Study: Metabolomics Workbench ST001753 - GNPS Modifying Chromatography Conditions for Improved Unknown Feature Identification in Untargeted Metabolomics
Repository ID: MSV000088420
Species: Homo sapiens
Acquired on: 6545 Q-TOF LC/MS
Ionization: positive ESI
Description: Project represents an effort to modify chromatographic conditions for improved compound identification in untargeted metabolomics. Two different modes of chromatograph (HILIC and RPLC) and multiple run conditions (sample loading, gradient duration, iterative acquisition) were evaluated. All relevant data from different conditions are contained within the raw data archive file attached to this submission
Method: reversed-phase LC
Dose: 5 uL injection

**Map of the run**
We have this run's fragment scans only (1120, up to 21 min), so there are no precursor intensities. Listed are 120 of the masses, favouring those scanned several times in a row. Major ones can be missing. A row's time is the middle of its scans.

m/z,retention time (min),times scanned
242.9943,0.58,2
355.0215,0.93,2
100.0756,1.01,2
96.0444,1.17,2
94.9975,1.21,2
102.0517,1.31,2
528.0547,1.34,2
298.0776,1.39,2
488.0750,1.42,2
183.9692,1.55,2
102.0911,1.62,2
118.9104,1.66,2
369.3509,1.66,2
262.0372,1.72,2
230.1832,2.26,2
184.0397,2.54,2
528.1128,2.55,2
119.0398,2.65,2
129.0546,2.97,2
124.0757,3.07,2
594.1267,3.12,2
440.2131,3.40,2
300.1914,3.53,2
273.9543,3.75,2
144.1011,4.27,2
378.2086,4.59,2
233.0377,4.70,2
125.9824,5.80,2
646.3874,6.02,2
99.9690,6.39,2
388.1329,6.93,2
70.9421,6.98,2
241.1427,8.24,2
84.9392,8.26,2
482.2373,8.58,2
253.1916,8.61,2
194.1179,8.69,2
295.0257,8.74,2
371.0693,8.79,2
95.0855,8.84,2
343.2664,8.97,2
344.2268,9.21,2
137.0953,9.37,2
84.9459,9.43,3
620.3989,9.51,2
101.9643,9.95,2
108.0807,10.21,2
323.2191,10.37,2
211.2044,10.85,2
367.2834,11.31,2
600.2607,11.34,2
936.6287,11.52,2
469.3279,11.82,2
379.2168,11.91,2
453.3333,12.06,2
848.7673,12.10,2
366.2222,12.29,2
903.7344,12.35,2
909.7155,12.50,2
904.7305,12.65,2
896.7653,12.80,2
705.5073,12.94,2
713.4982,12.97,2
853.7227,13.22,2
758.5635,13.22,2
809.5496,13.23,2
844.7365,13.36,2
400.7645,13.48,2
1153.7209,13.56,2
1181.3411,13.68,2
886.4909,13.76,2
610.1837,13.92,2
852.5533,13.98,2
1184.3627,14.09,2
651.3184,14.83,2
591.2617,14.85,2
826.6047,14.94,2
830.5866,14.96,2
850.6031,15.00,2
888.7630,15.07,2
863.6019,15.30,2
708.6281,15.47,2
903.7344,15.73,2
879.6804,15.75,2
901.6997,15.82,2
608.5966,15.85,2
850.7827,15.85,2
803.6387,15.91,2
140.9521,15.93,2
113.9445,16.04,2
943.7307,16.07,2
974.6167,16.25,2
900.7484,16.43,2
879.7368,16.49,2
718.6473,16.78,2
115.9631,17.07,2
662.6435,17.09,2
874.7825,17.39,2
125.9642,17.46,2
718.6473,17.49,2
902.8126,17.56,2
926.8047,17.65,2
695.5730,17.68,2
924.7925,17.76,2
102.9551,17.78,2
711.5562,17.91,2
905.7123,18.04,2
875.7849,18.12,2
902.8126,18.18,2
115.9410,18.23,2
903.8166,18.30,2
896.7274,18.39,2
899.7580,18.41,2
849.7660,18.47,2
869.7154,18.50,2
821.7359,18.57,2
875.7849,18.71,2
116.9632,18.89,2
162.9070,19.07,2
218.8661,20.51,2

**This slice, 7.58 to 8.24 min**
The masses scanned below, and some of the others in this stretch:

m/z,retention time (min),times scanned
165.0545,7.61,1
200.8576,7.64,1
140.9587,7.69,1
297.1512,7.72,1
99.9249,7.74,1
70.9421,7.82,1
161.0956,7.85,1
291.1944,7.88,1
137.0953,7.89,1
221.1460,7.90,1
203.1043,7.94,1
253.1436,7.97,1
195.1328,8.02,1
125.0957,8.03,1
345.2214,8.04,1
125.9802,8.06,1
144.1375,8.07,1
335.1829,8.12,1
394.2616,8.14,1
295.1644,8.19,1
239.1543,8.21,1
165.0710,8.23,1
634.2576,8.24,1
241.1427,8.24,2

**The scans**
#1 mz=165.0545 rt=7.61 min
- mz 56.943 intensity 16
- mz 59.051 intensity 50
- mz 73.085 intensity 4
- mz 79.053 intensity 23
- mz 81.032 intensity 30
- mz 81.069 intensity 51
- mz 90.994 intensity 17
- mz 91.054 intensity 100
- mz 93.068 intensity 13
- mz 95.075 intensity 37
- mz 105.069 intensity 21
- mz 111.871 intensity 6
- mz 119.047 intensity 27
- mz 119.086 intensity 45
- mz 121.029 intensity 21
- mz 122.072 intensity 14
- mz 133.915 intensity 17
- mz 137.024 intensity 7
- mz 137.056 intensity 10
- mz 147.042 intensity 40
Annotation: Composition C9H9O3+; not identified further.

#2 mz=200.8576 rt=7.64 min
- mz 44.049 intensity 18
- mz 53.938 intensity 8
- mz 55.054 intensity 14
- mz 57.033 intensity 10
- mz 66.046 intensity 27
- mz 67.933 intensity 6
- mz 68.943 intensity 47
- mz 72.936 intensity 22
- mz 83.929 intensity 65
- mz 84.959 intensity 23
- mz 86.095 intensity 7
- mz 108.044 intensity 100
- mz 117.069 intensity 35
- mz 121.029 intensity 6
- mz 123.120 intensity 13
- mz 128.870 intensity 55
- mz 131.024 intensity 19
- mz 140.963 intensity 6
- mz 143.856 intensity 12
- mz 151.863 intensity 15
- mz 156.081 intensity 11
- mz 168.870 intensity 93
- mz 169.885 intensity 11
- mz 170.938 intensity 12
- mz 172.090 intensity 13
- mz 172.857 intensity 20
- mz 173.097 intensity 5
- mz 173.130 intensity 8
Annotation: Formula: undetermined. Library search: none.

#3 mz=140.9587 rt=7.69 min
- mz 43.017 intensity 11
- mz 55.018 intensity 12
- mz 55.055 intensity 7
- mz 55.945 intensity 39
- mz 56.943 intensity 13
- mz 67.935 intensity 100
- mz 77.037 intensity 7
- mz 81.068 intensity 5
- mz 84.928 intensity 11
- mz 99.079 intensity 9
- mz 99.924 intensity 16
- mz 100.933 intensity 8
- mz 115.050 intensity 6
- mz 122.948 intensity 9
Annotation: Reads as inorganic or metal-containing ion.

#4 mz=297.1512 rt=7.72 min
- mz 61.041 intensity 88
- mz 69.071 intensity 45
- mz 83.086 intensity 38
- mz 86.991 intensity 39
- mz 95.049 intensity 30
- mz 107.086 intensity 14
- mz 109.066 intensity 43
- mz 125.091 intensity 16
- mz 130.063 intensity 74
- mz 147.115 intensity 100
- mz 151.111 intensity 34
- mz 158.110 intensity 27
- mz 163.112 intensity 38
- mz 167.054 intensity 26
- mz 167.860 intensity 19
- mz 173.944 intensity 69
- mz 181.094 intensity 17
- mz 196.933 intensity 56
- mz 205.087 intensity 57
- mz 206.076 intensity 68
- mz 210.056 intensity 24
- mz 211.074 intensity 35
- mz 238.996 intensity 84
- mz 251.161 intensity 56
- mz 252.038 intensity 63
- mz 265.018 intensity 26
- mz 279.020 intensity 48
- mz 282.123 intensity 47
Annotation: By mass alone: 107.086 C8H11+, 83.086 C6H11+, 69.071 C5H9+. Formula: undetermined. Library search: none.

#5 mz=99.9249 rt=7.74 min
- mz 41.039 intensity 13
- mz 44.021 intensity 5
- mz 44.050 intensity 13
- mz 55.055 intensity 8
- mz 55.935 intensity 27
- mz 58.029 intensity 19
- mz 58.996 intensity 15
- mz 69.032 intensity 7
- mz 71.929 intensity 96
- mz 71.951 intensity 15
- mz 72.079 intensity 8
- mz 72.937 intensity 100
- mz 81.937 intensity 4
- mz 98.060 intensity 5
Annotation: Losses from the precursor: CO to 71.929, CO2 to 55.935. Formula: undetermined. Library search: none.

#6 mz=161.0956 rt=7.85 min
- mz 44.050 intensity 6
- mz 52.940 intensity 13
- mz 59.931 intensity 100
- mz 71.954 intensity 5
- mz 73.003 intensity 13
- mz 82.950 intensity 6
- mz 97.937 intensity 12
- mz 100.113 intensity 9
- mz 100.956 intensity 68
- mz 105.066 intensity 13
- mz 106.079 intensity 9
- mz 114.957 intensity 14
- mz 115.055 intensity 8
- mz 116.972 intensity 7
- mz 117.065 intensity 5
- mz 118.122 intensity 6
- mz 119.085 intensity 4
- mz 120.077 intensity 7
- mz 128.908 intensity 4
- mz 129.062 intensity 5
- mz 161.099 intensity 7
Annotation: By mass alone: 115.055 C9H7+, 100.113 C6H14N+. Formula: undetermined. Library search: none.

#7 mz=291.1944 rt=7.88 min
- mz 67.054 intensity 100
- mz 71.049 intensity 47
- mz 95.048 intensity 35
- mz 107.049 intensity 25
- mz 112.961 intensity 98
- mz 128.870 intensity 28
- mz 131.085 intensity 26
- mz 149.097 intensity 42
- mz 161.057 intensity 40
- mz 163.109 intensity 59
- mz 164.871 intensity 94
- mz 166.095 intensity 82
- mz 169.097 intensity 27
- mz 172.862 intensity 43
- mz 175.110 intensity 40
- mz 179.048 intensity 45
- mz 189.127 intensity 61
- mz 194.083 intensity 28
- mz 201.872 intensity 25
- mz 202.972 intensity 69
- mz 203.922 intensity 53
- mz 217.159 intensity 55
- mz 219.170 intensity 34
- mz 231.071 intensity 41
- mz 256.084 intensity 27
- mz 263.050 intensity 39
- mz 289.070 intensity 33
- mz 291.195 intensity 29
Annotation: By mass alone: 149.097 C10H13O+, 131.085 C10H11+, 67.054 C5H7+. Formula: undetermined. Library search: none.

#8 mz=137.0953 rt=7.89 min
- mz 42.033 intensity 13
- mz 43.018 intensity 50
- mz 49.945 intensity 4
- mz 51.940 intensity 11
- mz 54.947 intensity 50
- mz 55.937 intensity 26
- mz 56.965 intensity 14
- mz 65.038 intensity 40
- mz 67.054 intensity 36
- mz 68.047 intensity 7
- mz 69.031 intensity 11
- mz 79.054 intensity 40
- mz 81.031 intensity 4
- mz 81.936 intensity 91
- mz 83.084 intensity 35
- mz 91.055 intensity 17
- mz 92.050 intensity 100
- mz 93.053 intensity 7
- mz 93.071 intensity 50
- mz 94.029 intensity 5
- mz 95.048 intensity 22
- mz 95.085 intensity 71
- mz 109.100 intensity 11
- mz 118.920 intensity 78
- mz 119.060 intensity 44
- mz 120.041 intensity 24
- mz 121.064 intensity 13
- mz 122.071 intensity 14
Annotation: Tentative composition C9H13O+. This spectrum alone may not be enough to confirm it. Much of the strong signal is not assigned to this ion.

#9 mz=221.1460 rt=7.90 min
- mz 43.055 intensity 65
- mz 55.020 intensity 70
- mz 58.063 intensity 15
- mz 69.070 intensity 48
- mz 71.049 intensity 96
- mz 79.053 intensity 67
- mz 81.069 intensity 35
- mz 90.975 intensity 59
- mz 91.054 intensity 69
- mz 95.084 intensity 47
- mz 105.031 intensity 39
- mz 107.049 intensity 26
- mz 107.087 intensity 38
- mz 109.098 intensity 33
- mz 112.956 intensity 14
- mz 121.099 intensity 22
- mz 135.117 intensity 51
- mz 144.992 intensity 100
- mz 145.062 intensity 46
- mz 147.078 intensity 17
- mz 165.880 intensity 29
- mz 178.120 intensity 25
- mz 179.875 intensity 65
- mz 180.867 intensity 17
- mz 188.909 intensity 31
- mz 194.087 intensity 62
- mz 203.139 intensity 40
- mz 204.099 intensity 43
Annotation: Formula: undetermined. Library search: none.

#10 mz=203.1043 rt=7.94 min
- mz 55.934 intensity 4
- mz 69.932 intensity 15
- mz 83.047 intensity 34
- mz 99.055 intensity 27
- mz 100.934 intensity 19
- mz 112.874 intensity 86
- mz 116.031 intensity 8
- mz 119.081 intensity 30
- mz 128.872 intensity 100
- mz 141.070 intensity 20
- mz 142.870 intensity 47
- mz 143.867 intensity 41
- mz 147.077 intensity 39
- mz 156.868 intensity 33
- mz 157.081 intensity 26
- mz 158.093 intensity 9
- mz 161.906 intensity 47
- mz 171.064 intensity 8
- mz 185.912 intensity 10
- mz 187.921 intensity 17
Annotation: Composition C11H16NaO2+; not identified further. This ion alone may not settle the call. Much of the strong signal is not assigned to this ion.

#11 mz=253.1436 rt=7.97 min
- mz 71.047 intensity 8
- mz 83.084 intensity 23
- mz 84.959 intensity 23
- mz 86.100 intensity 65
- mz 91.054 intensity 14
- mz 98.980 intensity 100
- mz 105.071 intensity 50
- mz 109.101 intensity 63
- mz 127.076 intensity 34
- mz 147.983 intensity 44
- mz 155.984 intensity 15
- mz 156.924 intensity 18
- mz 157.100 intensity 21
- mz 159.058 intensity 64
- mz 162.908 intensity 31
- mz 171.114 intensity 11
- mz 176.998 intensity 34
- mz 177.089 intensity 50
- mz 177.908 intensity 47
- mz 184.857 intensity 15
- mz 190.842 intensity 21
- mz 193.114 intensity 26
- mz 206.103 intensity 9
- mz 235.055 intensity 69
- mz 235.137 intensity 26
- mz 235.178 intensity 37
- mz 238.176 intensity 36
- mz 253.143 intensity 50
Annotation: By mass alone: 127.076 C7H11O2+, 109.101 C8H13+, 91.054 C7H7+, 83.084 C6H11+. Formula: undetermined. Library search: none.

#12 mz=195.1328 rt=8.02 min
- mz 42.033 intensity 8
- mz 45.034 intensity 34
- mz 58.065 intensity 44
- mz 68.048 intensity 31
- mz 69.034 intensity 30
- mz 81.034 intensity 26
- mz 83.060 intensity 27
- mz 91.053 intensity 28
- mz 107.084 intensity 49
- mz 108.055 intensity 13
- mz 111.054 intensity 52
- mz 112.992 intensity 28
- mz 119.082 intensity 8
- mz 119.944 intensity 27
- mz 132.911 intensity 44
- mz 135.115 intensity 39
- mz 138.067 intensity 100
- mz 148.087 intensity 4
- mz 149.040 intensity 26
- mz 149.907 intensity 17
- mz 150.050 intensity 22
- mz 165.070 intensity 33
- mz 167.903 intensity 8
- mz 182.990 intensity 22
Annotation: By mass alone: 58.065 C3H8N+. Formula: undetermined. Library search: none.

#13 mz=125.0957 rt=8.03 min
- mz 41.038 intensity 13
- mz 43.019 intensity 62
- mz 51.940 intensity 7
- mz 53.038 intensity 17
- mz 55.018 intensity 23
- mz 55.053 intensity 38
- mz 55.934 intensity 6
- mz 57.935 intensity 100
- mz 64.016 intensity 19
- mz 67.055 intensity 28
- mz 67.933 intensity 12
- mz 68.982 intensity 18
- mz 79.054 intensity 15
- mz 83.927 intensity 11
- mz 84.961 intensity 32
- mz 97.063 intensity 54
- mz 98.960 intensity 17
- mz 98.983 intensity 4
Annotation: Tentative composition C8H13O+.

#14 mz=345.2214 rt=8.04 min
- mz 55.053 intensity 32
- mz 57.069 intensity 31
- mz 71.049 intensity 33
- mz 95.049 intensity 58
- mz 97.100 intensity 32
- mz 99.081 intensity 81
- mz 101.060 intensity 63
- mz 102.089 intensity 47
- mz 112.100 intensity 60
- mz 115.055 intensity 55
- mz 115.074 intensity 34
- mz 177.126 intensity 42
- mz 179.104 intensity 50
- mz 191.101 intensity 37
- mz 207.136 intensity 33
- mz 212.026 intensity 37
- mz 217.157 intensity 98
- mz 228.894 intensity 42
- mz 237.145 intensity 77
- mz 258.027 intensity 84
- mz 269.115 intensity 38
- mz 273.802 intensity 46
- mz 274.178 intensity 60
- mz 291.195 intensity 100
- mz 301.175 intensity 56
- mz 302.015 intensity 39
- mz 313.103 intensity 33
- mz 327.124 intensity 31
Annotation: By mass alone: 115.055 C9H7+, 101.060 C5H9O2+, 57.069 C4H9+. Formula: undetermined. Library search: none.

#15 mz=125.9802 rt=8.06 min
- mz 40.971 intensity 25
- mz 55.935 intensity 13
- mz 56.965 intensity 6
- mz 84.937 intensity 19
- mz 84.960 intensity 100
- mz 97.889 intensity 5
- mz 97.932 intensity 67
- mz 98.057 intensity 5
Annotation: Reads as inorganic or metal-containing ion.

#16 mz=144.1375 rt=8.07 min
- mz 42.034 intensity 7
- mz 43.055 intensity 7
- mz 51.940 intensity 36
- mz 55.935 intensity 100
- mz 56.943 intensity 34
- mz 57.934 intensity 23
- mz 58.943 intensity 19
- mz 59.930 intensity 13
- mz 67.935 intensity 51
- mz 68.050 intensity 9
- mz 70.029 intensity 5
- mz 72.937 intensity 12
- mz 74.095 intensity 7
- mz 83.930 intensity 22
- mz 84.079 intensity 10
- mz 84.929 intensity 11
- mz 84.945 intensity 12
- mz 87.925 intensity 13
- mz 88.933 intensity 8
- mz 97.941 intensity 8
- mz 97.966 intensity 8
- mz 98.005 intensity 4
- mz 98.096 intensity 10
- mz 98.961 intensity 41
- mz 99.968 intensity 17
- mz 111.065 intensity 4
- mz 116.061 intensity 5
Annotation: By mass alone: 98.096 C6H12N+, 74.095 C4H12N+, 43.055 C3H7+, 42.034 C2H4N+. Formula: undetermined. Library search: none.

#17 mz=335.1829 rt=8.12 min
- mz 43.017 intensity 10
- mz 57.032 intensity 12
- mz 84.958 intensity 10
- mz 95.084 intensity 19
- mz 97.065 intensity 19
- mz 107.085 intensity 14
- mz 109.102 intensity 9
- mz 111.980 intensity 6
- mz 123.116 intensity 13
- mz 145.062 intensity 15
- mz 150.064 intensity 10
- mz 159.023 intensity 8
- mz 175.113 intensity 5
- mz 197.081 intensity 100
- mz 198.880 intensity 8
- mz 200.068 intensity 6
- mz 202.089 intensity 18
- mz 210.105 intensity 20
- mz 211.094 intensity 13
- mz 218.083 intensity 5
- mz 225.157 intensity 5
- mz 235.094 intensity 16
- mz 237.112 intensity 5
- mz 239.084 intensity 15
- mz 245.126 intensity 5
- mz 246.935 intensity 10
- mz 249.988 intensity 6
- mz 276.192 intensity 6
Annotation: By mass alone: 109.102 C8H13+, 107.085 C8H11+, 57.032 C3H5O+, 43.017 C2H3O+. Formula: undetermined. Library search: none.

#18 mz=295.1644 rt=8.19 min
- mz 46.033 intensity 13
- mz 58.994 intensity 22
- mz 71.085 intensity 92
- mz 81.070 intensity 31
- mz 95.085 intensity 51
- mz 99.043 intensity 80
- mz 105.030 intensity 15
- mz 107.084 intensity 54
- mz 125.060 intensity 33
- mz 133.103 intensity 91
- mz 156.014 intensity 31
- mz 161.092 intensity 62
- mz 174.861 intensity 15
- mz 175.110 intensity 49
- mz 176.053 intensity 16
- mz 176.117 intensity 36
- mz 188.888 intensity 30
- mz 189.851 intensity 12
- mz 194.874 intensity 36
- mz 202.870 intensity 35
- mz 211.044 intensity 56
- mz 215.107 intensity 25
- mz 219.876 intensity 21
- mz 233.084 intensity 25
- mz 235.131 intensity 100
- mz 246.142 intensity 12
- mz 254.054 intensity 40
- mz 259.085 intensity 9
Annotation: By mass alone: 95.085 C7H11+, 81.070 C6H9+, 71.085 C5H11+. Formula: undetermined. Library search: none.

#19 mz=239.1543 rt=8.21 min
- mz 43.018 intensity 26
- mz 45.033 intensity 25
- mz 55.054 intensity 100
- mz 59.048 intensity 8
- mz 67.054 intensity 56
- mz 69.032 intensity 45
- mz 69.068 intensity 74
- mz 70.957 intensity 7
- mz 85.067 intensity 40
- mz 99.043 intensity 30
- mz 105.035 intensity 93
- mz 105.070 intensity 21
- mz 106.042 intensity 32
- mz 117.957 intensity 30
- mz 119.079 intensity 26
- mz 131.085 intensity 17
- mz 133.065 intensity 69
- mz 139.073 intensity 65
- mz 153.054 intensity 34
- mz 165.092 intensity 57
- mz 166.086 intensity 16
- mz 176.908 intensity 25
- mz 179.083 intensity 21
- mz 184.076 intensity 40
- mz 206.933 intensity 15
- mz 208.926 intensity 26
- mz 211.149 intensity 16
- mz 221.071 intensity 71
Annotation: By mass alone: 165.092 C10H13O2+, 131.085 C10H11+, 105.070 C8H9+, 67.054 C5H7+, 55.054 C4H7+. Formula: undetermined. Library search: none.

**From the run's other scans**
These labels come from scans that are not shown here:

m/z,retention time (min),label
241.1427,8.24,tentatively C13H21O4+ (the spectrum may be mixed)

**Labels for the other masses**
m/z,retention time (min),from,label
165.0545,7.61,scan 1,probably C9H9O3+
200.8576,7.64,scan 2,no label
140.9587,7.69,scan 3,probably an inorganic or metal-containing ion
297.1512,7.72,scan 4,no label
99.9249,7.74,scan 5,no label
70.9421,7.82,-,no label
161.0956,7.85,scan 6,no label
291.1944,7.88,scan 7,no label
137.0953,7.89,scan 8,tentatively C9H13O+ (the spectrum may be mixed)
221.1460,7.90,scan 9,no label
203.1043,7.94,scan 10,probably C11H16NaO2+ (the spectrum may be mixed)
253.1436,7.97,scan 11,no label
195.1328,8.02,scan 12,no label
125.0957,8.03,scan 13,tentatively C8H13O+
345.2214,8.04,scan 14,no label
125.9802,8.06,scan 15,probably an inorganic or metal-containing ion
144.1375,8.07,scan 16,no label
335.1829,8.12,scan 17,no label
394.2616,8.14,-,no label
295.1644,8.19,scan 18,no label
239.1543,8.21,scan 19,no label
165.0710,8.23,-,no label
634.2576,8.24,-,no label